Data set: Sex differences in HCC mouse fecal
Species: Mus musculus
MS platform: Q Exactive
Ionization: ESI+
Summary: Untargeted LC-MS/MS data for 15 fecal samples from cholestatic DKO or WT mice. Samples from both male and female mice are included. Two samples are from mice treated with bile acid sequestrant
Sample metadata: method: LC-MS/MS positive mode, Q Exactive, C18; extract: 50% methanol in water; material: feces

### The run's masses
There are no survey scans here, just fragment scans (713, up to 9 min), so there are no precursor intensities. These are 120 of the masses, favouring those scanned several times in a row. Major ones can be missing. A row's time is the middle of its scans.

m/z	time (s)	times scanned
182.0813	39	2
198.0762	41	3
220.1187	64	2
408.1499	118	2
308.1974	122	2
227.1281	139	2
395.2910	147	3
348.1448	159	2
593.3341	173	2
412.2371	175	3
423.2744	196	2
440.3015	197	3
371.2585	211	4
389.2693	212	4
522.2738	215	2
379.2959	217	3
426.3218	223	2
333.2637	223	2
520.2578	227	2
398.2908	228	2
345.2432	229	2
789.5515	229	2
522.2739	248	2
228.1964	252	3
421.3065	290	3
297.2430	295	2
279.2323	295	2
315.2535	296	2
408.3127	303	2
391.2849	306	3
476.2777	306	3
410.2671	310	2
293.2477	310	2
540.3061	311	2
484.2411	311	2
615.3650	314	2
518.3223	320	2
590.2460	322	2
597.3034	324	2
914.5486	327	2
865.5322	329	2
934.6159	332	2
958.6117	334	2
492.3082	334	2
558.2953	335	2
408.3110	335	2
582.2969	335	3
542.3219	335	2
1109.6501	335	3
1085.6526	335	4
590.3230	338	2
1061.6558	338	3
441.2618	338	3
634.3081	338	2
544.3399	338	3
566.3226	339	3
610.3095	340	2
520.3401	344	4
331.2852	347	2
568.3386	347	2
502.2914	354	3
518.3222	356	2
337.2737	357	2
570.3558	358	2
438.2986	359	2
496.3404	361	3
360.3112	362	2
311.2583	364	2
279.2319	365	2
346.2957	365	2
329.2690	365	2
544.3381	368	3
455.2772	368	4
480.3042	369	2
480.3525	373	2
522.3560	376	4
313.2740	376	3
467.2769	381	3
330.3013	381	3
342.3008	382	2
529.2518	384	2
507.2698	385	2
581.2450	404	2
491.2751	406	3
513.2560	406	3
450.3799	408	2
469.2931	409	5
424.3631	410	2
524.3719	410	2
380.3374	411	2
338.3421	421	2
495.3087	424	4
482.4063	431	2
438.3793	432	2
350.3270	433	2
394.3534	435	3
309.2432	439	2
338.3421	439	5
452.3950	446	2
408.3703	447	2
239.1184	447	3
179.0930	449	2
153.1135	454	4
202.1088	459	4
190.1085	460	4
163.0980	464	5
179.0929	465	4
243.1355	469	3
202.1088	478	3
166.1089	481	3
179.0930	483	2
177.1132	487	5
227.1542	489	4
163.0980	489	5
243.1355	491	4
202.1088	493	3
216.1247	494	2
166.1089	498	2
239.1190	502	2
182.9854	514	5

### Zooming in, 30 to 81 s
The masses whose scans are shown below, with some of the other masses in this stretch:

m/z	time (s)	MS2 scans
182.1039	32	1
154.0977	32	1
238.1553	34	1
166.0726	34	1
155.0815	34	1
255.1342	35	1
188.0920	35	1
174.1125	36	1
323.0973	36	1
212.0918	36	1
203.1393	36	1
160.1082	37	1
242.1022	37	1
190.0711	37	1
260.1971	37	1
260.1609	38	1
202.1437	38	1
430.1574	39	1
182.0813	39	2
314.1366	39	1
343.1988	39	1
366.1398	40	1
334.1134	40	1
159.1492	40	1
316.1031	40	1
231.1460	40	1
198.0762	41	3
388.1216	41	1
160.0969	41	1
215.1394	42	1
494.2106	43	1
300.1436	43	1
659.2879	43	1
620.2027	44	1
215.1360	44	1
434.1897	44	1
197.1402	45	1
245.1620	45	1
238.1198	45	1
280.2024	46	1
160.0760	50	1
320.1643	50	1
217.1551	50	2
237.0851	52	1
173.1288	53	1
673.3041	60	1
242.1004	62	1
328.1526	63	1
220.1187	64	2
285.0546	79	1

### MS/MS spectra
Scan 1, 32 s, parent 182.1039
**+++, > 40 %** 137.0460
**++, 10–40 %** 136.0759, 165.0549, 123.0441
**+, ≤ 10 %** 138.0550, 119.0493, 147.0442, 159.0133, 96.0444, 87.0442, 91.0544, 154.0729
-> Mass differences fit C2H7N to 137.0460. By mass alone: 138.0550 C7H8NO2+, 137.0460 C5H5N4O+, 136.0759 C8H10NO+, 123.0441 C7H7O2+. Possible markers: 136.0759 (tyrosine immonium).

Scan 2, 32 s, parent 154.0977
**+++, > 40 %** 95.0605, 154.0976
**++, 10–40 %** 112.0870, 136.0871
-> [M+H]+ of C7H11N3O, probably N-Acetylhistamine, CC(=O)NCCc1c[nH]cn1. (p = 0.88).
Possible structures for C7H11N3O [M+H]+ (probability): N-Acetylhistamine, CC(=O)NCCc1c[nH]cn1: 0.88; something else: 0.12
Fragment ions: 95.0605 = C5H7N2+ (C2H5NO lost); 112.0870 = C5H10N3+ (C2H2O lost); 136.0871 = C7H10N3+ (H2O lost); 154.0976 = C7H12N3O+ precursor

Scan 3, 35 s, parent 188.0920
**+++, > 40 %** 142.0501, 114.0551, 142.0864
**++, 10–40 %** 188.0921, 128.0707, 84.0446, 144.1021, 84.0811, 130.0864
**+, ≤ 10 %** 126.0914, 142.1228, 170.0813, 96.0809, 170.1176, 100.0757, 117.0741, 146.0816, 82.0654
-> Ion C8H14NO4+, likely [M+H]+ of C8H13NO4; structure open. (p = 0.79).
Fragment ions: 82.0654 = C5H8N+; 84.0446 = C4H6NO+; 84.0811 = C5H10N+; 96.0809 = C6H10N+ (C2H4O4 lost); 100.0757 = C5H10NO+ (C3H4O3 lost); 114.0551 = C5H8NO2+ (C3H6O2 lost); 126.0914 = C7H12NO+ (CH2O3 lost); 128.0707 = C6H10NO2+ (C2H4O2 lost); 130.0864 = C6H12NO2+ (C2H2O2 lost); 142.0501 = C6H8NO3+ (C2H6O lost); 142.0864 = C7H12NO2+ (CH2O2 lost); 144.1021 = C7H14NO2+ (CO2 lost); 146.0816 = C6H12NO3+ (C2H2O lost); 170.0813 = C8H12NO3+ (H2O lost); 188.0921 = C8H14NO4+ precursor

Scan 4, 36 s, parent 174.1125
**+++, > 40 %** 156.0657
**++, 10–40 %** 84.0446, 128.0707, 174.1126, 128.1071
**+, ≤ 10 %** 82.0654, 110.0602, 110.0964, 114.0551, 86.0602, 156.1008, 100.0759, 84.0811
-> Ion C8H16NO3+, likely [M+H]+ of C8H15NO3; structure open.

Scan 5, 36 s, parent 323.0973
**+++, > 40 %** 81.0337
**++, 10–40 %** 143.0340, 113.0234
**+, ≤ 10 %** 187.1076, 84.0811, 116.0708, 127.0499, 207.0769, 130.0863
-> Mass differences fit C6H12O6 to 143.0340. By mass alone: 116.0708 C5H10NO2+, 113.0234 C5H5O3+, 84.0811 C5H10N+, 81.0337 C5H5O+.

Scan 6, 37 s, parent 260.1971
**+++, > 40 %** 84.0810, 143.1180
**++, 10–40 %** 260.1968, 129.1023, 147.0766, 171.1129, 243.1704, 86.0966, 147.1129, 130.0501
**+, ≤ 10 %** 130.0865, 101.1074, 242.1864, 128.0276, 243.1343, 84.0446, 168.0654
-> Tentatively H-Lys-Leu-OH, CC(C)CC(NC(=O)C(N)CCCCN)C(=O)O or a related isomer (C12H25N3O3, [M+H]+). (p = 0.54). Likely class: Carboxylic acids and derivatives.
Fragment ions: 84.0810 = C5H10N+; 86.0966 = C5H12N+; 101.1074 = C5H13N2+; 129.1023 = C6H13N2O+; 130.0501 = C5H8NO3+; 130.0865 = C6H12NO2+; 143.1180 = C7H15N2O+; 147.0766 = C5H11N2O3+; 147.1129 = C6H15N2O2+; 171.1129 = C8H15N2O2+ (C4H11NO lost); 243.1704 = C12H23N2O3+ (NH3 lost); 260.1968 = C12H26N3O3+ precursor

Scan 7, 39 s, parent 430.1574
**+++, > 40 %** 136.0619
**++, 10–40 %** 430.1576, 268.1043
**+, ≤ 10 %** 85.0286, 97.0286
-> Tentatively Nc1ncnc2c1ncn2C1OC(CO)C(OC2OC(CO)C(O)C(O)C2O)C1O or a related isomer (C16H23N5O9, [M+H]+). (p = 0.51). Likely class: Purine nucleosides.
Possible structures for C16H23N5O9 [M+H]+ (probability): Nc1ncnc2c1ncn2C1OC(CO)C(OC2OC(CO)C(O)C(O)C2O)C1O: 0.24; Nc1ncnc2c1ncn2C1OC(COC2OC(CO)C(O)C(O)C2O)C(O)C1O (in silico): 0.07; something else: 0.69
Fragment ions: 85.0286 = C4H5O2+; 136.0619 = C5H6N5+; 268.1043 = C10H14N5O4+; 430.1576 = C16H24N5O9+ precursor

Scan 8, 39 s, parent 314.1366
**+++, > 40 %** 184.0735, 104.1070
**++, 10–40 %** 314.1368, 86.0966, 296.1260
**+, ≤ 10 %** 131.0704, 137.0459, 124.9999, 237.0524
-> Probably LPC 3:0, C11H24NO7P, as [M+H]+. (p = 0.71).
Fragment ions: 86.0966 = C5H12N+; 104.1070 = C5H14NO+; 124.9999 = C2H6O4P+; 131.0704 = C6H11O3+; 184.0735 = C5H15NO4P+; 296.1260 = C11H23NO6P+ (H2O lost); 314.1368 = C11H25NO7P+ precursor

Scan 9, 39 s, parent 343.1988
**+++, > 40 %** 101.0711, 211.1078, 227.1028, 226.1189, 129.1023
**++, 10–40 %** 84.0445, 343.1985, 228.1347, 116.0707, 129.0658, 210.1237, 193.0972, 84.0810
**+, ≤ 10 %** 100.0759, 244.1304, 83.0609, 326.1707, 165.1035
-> Tentatively Val-Gln-Pro, CC(C)C(N)C(=O)NC(CCC(N)=O)C(=O)N1CCCC1C(=O)O or a related isomer (C15H26N4O5, [M+H]+). (p = 0.56).
Fragment ions: 83.0609 = C4H7N2+; 84.0445 = C4H6NO+; 84.0810 = C5H10N+; 100.0759 = C5H10NO+; 101.0711 = C4H9N2O+; 116.0707 = C5H10NO2+; 129.0658 = C5H9N2O2+; 129.1023 = C6H13N2O+; 193.0972 = C10H13N2O2+; 210.1237 = C10H16N3O2+; 211.1078 = C10H15N2O3+; 226.1189 = C10H16N3O3+; 227.1028 = C10H15N2O4+; 228.1347 = C10H18N3O3+; 244.1304 = C10H18N3O4+ (C5H9NO lost); 326.1707 = C15H24N3O5+ (NH3 lost); 343.1985 = C15H27N4O5+ precursor

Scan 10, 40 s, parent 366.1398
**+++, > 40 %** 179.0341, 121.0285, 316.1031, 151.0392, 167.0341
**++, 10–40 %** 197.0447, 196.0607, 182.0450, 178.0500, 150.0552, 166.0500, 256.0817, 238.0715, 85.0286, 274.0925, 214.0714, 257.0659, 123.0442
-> Tentatively N-acetyl-9-O-acetyl-2-O-methyl-alpha-neuraminic acid, COC1(C(=O)O)CC(O)C(NC(C)=O)C(C(O)C(O)COC(C)=O)O1 or a related isomer (C14H23NO10, [M+H]+). (p = 0.52). Likely class: Organooxygen compounds.
Possible structures for C14H23NO10 [M+H]+ (probability): N-acetyl-9-O-acetyl-2-O-methyl-alpha-neuraminic acid, COC1(C(=O)O)CC(O)C(NC(C)=O)C(C(O)C(O)COC(C)=O)O1: 0.39; COC(COC(C)=O)C(O)C1OC(O)(C(=O)O)CC(O)C1NC(C)=O: 0.06; COC1(C(=O)O)CC(OC(C)=O)C(NC(C)=O)C(C(O)C(O)CO)O1: 0.04; COC(CO)C(O)C1OC(O)(C(=O)O)CC(OC(C)=O)C1NC(C)=O: 0.03; COC(C(O)C(C)=O)C(O)C1OC(O)(C(=O)O)CC(O)C1NC(C)=O: 0.03; something else: 0.45
Fragment ions: 85.0286 = C4H5O2+; 121.0285 = C7H5O2+; 123.0442 = C7H7O2+; 150.0552 = C8H8NO2+; 151.0392 = C8H7O3+; 166.0500 = C8H8NO3+; 167.0341 = C8H7O4+; 178.0500 = C9H8NO3+; 179.0341 = C9H7O4+; 182.0450 = C8H8NO4+; 196.0607 = C9H10NO4+; 197.0447 = C9H9O5+; 214.0714 = C9H12NO5+; 238.0715 = C11H12NO5+; 256.0817 = C11H14NO6+; 257.0659 = C11H13O7+; 274.0925 = C11H16NO7+ (C3H8O3 lost); 316.1031 = C13H18NO8+

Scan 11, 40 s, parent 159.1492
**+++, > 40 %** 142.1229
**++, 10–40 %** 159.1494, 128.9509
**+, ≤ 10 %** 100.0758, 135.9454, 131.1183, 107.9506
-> Ion C8H19N2O+, likely [M+H]+ of C8H18N2O; structure open. (p = 0.87).
Fragment ions: 100.0758 = C5H10NO+ (C3H9N lost); 142.1229 = C8H16NO+ (NH3 lost); 159.1494 = C8H19N2O+ precursor

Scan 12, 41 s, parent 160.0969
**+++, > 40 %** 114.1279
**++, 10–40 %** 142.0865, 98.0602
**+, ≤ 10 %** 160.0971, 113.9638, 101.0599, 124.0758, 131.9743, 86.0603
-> Ion C7H14NO3+, likely [M+H]+ of C7H13NO3; structure open.

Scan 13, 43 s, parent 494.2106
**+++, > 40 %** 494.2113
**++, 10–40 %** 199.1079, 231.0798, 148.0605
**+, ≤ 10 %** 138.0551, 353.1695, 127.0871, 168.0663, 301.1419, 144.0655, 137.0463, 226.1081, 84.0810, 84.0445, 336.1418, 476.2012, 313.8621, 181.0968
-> Mass differences fit H2O to 476.2012. By mass alone: 168.0663 C8H10NO3+, 144.0655 C6H10NO3+, 138.0551 C7H8NO2+, 127.0871 C6H11N2O+, 84.0810 C5H10N+, 84.0445 C4H6NO+. Ranked ion formulas (unconfirmed): C24H30F2N3O6+ 0.14.

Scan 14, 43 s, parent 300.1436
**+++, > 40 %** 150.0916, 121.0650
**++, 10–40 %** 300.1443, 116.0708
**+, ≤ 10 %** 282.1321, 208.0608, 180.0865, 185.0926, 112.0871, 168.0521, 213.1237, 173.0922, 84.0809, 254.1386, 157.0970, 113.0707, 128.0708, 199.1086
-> Ion C14H22NO6+, likely [M+H]+ of C14H21NO6; structure open. (p = 0.94).
Possible structures for C14H21NO6 [M+H]+ (probability): OCC1OC(O)(CNCCc2ccc(O)cc2)C(O)C1O (in silico): 0.07; O=C(CNCCc1ccc(O)cc1)C(O)C(O)C(O)CO (in silico): 0.07; something else: 0.86
Fragment ions: 116.0708 = C5H10NO2+; 121.0650 = C8H9O+; 150.0916 = C9H12NO+; 180.0865 = C6H14NO5+; 300.1443 = C14H22NO6+ precursor

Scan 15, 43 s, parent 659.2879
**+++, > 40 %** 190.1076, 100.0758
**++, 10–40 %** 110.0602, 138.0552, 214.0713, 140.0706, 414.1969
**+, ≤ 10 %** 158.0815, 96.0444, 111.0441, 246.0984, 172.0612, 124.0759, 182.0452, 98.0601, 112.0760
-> By mass alone: 158.0815 C7H12NO3+, 138.0552 C7H8NO2+, 111.0441 C6H7O2+, 110.0602 C6H8NO+, 100.0758 C5H10NO+. Ranked ion formulas (unconfirmed): C26H47N2O17+ 0.40.

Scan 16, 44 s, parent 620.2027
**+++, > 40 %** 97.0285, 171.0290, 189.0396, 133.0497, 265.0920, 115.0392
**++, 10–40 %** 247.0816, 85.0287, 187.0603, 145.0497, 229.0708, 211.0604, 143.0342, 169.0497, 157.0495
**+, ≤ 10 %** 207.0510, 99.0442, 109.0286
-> Ion C22H38NO19+, likely [M+NH4]+ of C22H34O19; structure open. (p = 0.85). Likely class: Organooxygen compounds.
Possible structures for C22H34O19 [M+NH4]+ (probability): Ribocitrin, O=C(O)CCC(CC(=O)O)(OC1OC(CO)C(OC2OC(CO)C(O)C2OC2OC(CO)C(O)C2O)C1O)C(=O)O: 0.43; O=C(O)CCC(CC(=O)O)(OC1OC(CO)C(OC2OC(CO)C(O)C2O)C1OC1OC(CO)C(O)C1O)C(=O)O: 0.11; something else: 0.46
Fragment ions: 85.0287 = C4H5O2+; 97.0285 = C5H5O2+; 99.0442 = C5H7O2+; 109.0286 = C6H5O2+; 115.0392 = C5H7O3+; 133.0497 = C5H9O4+; 143.0342 = C6H7O4+; 145.0497 = C6H9O4+; 157.0495 = C7H9O4+; 169.0497 = C8H9O4+; 171.0290 = C7H7O5+; 187.0603 = C8H11O5+; 189.0396 = C7H9O6+; 207.0510 = C7H11O7+; 211.0604 = C10H11O5+; 229.0708 = C10H13O6+; 247.0816 = C10H15O7+; 265.0920 = C10H17O8+

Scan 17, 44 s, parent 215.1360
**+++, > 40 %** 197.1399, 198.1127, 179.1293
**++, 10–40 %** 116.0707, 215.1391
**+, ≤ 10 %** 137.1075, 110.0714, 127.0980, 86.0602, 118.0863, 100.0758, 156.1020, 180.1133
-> No annotation.

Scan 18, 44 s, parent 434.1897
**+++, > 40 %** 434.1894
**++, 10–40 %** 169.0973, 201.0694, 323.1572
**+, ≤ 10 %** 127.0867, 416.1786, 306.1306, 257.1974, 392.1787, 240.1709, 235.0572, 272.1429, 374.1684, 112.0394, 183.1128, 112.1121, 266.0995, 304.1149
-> Ion C17H32N5O4S2+, likely [M+H]+ of C17H31N5O4S2; structure open. (p = 0.86). Likely class: Carboxylic acids and derivatives.
Fragment ions: 112.0394 = C5H6NO2+; 112.1121 = C7H14N+; 127.0867 = C6H11N2O+; 169.0973 = C8H13N2O2+; 183.1128 = C9H15N2O2+; 240.1709 = C12H22N3O2+; 257.1974 = C12H25N4O2+; 266.0995 = C9H20N3O2S2+; 272.1429 = C12H22N3O2S+; 304.1149 = C12H22N3O2S2+; 306.1306 = C12H24N3O2S2+; 323.1572 = C12H27N4O2S2+; 374.1684 = C15H28N5O2S2+ (C2H4O2 lost); 392.1787 = C15H30N5O3S2+ (C2H2O lost); 416.1786 = C17H30N5O3S2+ (H2O lost); 434.1894 = C17H32N5O4S2+ precursor

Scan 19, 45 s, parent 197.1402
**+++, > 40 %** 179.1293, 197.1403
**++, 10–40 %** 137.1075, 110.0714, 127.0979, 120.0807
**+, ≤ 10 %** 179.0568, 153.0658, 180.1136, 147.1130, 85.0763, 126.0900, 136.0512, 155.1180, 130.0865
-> The ion is C9H17N4O+. (p = 0.93).
Fragment ions: 110.0714 = C5H8N3+ (C4H9NO lost); 120.0807 = C8H10N+ (CH7N3O lost); 127.0979 = C5H11N4+ (C4H6O lost); 137.1075 = C8H13N2+ (CH4N2O lost); 179.1293 = C9H15N4+ (H2O lost); 197.1403 = C9H17N4O+ precursor

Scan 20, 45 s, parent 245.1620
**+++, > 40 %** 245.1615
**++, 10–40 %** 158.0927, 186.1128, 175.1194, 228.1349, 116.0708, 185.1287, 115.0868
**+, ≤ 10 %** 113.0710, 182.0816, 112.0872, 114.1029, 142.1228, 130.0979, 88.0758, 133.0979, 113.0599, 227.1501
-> Ion C10H21N4O3+, likely [M+H]+ of C10H20N4O3; structure open. (p = 0.92).
Possible structures for C10H20N4O3 [M+H]+ (probability): C4:0 N-Acyl Arginine, CCCC(=O)NC(CCCNC(=N)N)C(=O)O (in silico): 0.11; something else: 0.89
Fragment ions: 88.0758 = C4H10NO+; 112.0872 = C5H10N3+; 113.0599 = C6H9O2+; 113.0710 = C5H9N2O+; 114.1029 = C5H12N3+; 115.0868 = C5H11N2O+; 116.0708 = C5H10NO2+; 130.0979 = C5H12N3O+; 133.0979 = C5H13N2O2+; 142.1228 = C8H16NO+; 158.0927 = C6H12N3O2+ (C4H9NO lost); 175.1194 = C6H15N4O2+ (C4H6O lost); 185.1287 = C9H17N2O2+ (CH4N2O lost); 186.1128 = C9H16NO3+ (CH5N3 lost); 227.1501 = C10H19N4O2+ (H2O lost); 228.1349 = C10H18N3O3+ (NH3 lost); 245.1615 = C10H21N4O3+ precursor

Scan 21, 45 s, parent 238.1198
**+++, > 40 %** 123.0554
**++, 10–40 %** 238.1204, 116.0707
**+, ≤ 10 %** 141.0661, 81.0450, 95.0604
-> Ion C11H16N3O3+, likely [M+H]+ of C11H15N3O3; structure open. (p = 0.99).
Possible structures for C11H15N3O3 [M+H]+ (probability): O=C(O)C1CCCN1C(=O)CCc1c[nH]cn1 (in silico): 0.21; something else: 0.79
Fragment ions: 81.0450 = C4H5N2+; 116.0707 = C5H10NO2+; 123.0554 = C6H7N2O+; 141.0661 = C6H9N2O2+ (C5H7NO lost); 238.1204 = C11H16N3O3+ precursor

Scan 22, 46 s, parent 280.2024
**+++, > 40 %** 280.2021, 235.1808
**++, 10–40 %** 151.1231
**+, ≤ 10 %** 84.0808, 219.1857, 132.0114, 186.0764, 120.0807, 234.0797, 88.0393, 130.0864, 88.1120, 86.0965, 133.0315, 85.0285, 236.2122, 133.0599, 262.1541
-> The ion is C15H26N3O2+. (p = 0.99).
Fragment ions: 84.0808 = C5H10N+; 88.0393 = C3H6NO2+; 88.1120 = C5H14N+; 120.0807 = C8H10N+; 130.0864 = C6H12NO2+; 151.1231 = C9H15N2+; 219.1857 = C14H23N2+ (CH3NO2 lost); 235.1808 = C14H23N2O+ (CH3NO lost); 280.2021 = C15H26N3O2+ precursor

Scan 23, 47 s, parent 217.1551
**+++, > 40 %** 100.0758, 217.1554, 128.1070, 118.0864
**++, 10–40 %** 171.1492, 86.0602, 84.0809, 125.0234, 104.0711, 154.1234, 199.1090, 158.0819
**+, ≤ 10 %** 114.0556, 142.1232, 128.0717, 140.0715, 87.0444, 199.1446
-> Ion C10H21N2O3+, likely [M+H]+ of C10H20N2O3; structure open. (p = 0.96). Likely class: Carboxylic acids and derivatives.
Possible structures for C10H20N2O3 [M+H]+ (probability): 2-(5-aminopentanoylamino)-3-methylbutanoic acid, CC(C)C(NC(=O)CCCCN)C(=O)O: 0.31; something else: 0.69
Fragment ions: 84.0809 = C5H10N+; 86.0602 = C4H8NO+; 87.0444 = C4H7O2+; 100.0758 = C5H10NO+; 104.0711 = C4H10NO2+; 114.0556 = C5H8NO2+; 118.0864 = C5H12NO2+ (C5H9NO lost); 128.0717 = C6H10NO2+ (C4H11NO lost); 128.1070 = C7H14NO+ (C3H7NO2 lost); 140.0715 = C7H10NO2+; 142.1232 = C8H16NO+ (C2H5NO2 lost); 154.1234 = C9H16NO+ (CH5NO2 lost); 158.0819 = C7H12NO3+ (C3H9N lost); 171.1492 = C9H19N2O+ (CH2O2 lost); 199.1446 = C10H19N2O2+ (H2O lost); 217.1554 = C10H21N2O3+ precursor

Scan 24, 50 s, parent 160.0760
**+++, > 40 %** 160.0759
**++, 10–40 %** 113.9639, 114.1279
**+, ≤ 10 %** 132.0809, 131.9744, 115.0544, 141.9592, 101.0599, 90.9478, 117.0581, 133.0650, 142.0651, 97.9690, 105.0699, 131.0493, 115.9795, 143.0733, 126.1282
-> Ion C10H10NO+, likely [M+H]+ of C10H9NO; structure open.

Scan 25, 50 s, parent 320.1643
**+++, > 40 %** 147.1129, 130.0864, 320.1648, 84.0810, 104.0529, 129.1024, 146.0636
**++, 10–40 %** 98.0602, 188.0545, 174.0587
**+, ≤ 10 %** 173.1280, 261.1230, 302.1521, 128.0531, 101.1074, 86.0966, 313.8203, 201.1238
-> Ion C13H26N3O4S+, likely [M+H]+ of C13H25N3O4S; structure open. (p = 0.99). Likely class: Carboxylic acids and derivatives.
Possible structures for C13H25N3O4S [M+H]+ (probability): CSCCC(NC(C)=O)C(=O)NC(CCCCN)C(=O)O (in silico): 0.22; something else: 0.78
Fragment ions: 84.0810 = C5H10N+; 98.0602 = C5H8NO+; 104.0529 = C4H10NS+; 128.0531 = C6H10NS+; 129.1024 = C6H13N2O+; 130.0864 = C6H12NO2+; 146.0636 = C6H12NOS+; 147.1129 = C6H15N2O2+; 173.1280 = C8H17N2O2+; 174.0587 = C7H12NO2S+; 320.1648 = C13H26N3O4S+ precursor

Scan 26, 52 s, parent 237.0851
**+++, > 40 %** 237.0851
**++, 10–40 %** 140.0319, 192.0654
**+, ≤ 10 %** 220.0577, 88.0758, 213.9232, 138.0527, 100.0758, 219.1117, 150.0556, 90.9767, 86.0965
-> Ion C9H14N2NaO4+, likely [M+Na]+ of C9H14N2O4; structure open. (p = 0.99). Likely class: Carboxylic acids and derivatives.
Possible structures for C9H14N2O4 [M+Na]+ (probability): 1-(2-acetamidoacetyl)pyrrolidine-2-carboxylic acid, CC(=O)NCC(=O)N1CCCC1C(=O)O: 0.18; NC(=O)CCC(=O)N1CCCC1C(=O)O (in silico): 0.14; CC(C(N)=O)C(=O)N1CCCC1C(=O)O: 0.03; something else: 0.65
Fragment ions: 88.0758 = C4H10NO+; 100.0758 = C5H10NO+; 138.0527 = C5H9NNaO2+ (C4H5NO2 lost); 140.0319 = C4H7NNaO3+ (C5H7NO lost); 150.0556 = C8H8NO2+; 220.0577 = C9H11NNaO4+ (NH3 lost); 237.0851 = C9H14N2NaO4+ precursor

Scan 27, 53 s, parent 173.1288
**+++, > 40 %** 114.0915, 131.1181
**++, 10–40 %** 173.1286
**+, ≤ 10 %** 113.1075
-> [M+H]+ of C8H16N2O2, probably N-(4-acetamidobutyl)acetamide, CC(=O)NCCCCNC(C)=O. (p = 0.77).
Possible structures for C8H16N2O2 [M+H]+ (probability): N-(4-acetamidobutyl)acetamide, CC(=O)NCCCCNC(C)=O: 0.77; something else: 0.23
Fragment ions: 113.1075 = C6H13N2+ (C2H4O2 lost); 114.0915 = C6H12NO+ (C2H5NO lost); 131.1181 = C6H15N2O+ (C2H2O lost); 173.1286 = C8H17N2O2+ precursor

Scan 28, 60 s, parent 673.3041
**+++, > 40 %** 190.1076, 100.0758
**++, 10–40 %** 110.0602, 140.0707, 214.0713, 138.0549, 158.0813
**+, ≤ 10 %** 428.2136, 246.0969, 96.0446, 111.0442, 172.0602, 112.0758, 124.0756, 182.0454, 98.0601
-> By mass alone: 110.0602 C6H8NO+, 100.0758 C5H10NO+, 96.0446 C5H6NO+. Ranked ion formulas (unconfirmed): C27H49N2O17+ 0.36.

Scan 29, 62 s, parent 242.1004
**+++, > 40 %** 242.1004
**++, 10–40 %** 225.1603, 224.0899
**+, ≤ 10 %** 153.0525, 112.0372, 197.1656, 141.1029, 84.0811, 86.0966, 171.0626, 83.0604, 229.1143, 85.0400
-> The ion is C9H17NNaO5+. (p = 1.00).
Fragment ions: 84.0811 = C5H10N+; 86.0966 = C5H12N+; 112.0372 = C3H7NNaO2+; 153.0525 = C6H10NaO3+ (C3H7NO2 lost); 171.0626 = C6H12NaO4+ (C3H5NO lost); 224.0899 = C9H15NNaO4+ (H2O lost); 242.1004 = C9H17NNaO5+ precursor

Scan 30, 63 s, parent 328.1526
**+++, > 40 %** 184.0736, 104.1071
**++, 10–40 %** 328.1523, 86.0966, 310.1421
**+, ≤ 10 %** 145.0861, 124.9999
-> A weak lead: LPC 4:0, C12H26NO7P, [M+H]+. (p = 0.62).
Fragment ions: 86.0966 = C5H12N+; 104.1071 = C5H14NO+; 124.9999 = C2H6O4P+; 145.0861 = C7H13O3+; 184.0736 = C5H15NO4P+; 310.1421 = C12H25NO6P+ (H2O lost); 328.1523 = C12H27NO7P+ precursor

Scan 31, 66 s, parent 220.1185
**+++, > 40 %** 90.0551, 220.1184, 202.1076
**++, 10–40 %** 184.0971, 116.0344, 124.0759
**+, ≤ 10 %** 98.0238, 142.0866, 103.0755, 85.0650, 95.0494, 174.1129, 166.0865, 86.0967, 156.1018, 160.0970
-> [M+H]+, C9H17NO5, CC(C)(CO)C(O)C(=O)NCCC(=O)O, pantothenic acid [level 2] A positional isomer or stereoisomer could give the same spectrum. Belongs to Organooxygen compounds.
Fragment ions: 85.0650 = C5H9O+; 86.0967 = C5H12N+; 90.0551 = C3H8NO2+; 95.0494 = C6H7O+; 98.0238 = C4H4NO2+; 103.0755 = C5H11O2+; 116.0344 = C4H6NO3+; 124.0759 = C7H10NO+; 142.0866 = C7H12NO2+ (C2H6O3 lost); 156.1018 = C8H14NO2+ (CH2O2 + H2O lost); 160.0970 = C7H14NO3+ (C2H4O2 lost); 166.0865 = C9H12NO2+ (3 H2O lost); 174.1129 = C8H16NO3+ (CH2O2 lost); 184.0971 = C9H14NO3+ (2 H2O lost); 202.1076 = C9H16NO4+ (H2O lost); 220.1184 = C9H18NO5+ precursor

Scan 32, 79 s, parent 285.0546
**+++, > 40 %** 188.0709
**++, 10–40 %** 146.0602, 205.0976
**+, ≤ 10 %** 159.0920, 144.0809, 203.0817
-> [M+H]+ of C11H12N2O5S, probably 3-(1H-indol-3-yl)-2-(sulfoamino)propanoic acid, O=C(O)C(Cc1c[nH]c2ccccc12)NS(=O)(=O)O. (p = 0.74).
Possible structures for C11H12N2O5S [M+H]+ (probability): 3-(1H-indol-3-yl)-2-(sulfoamino)propanoic acid, O=C(O)C(Cc1c[nH]c2ccccc12)NS(=O)(=O)O: 0.74; something else: 0.26
Fragment ions: 146.0602 = C9H8NO+; 188.0709 = C11H10NO2+ (H3NO3S lost); 205.0976 = C11H13N2O2+ (SO3 lost)

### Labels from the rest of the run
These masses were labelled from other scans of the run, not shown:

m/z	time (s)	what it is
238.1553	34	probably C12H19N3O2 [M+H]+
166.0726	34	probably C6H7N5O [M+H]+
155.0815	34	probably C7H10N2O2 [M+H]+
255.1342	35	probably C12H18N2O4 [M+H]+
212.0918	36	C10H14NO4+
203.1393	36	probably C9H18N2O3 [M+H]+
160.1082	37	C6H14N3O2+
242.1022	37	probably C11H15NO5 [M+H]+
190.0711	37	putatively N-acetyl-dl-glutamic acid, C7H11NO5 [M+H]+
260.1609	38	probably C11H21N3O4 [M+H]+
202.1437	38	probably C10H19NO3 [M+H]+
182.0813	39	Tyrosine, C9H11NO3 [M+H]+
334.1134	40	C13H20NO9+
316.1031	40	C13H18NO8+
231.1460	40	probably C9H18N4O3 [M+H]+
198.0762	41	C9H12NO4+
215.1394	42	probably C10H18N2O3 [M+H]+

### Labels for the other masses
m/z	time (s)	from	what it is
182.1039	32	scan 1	no label
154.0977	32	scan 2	likely N-Acetylhistamine, C7H11N3O [M+H]+
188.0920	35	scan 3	probably C8H13NO4 [M+H]+
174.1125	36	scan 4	probably C8H15NO3 [M+H]+
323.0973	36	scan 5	no label
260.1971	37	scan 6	tentatively H-Lys-Leu-OH or an isomer, C12H25N3O3 [M+H]+
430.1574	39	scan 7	tentatively Nc1ncnc2c1ncn2C1OC(CO)C(OC2OC(CO)C(O)C(O)C2O)C1O or an isomer, C16H23N5O9 [M+H]+
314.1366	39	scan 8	likely LPC 3:0, C11H24NO7P [M+H]+
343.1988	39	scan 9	tentatively Val-Gln-Pro or an isomer, C15H26N4O5 [M+H]+
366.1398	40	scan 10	tentatively N-acetyl-9-O-acetyl-2-O-methyl-alpha-neuraminic acid or an isomer, C14H23NO10 [M+H]+
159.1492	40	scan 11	probably C8H18N2O [M+H]+
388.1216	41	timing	probably [M+Na]+ of the molecule that gives 366.1398 (C14H23NO10)
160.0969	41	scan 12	probably C7H13NO3 [M+H]+
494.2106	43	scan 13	no label
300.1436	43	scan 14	probably C14H21NO6 [M+H]+
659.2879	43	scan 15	no label
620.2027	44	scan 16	probably C22H34O19 [M+NH4]+
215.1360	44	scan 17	no label
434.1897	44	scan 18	probably C17H31N5O4S2 [M+H]+
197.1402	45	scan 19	C9H17N4O+
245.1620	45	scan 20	probably C10H20N4O3 [M+H]+
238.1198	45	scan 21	probably C11H15N3O3 [M+H]+
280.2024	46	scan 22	C15H26N3O2+
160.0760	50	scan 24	probably C10H9NO [M+H]+
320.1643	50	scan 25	probably C13H25N3O4S [M+H]+
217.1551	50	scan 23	probably C10H20N2O3 [M+H]+
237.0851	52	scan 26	probably C9H14N2O4 [M+Na]+
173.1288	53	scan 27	likely N-(4-acetamidobutyl)acetamide, C8H16N2O2 [M+H]+
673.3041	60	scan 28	no label
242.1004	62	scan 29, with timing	probably [M+Na]+ of the molecule that gives 220.1187 (putatively pantothenic acid)
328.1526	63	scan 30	tentatively LPC 4:0, C12H26NO7P [M+H]+
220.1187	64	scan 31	putatively pantothenic acid, C9H17NO5 [M+H]+
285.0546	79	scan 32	likely 3-(1H-indol-3-yl)-2-(sulfoamino)propanoic acid, C11H12N2O5S [M+H]+

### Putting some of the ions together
- At 40 s, 2 masses probably come from one molecule, tentatively N-acetyl-9-O-acetyl-2-O-methyl-alpha-neuraminic acid or an isomer (C14H23NO10): 366.1398 [M+H]+ and 388.1216 [M+Na]+.
- At 64 s, 2 masses probably come from one molecule, putatively pantothenic acid (C9H17NO5): 220.1187 [M+H]+ and 242.1004 [M+Na]+.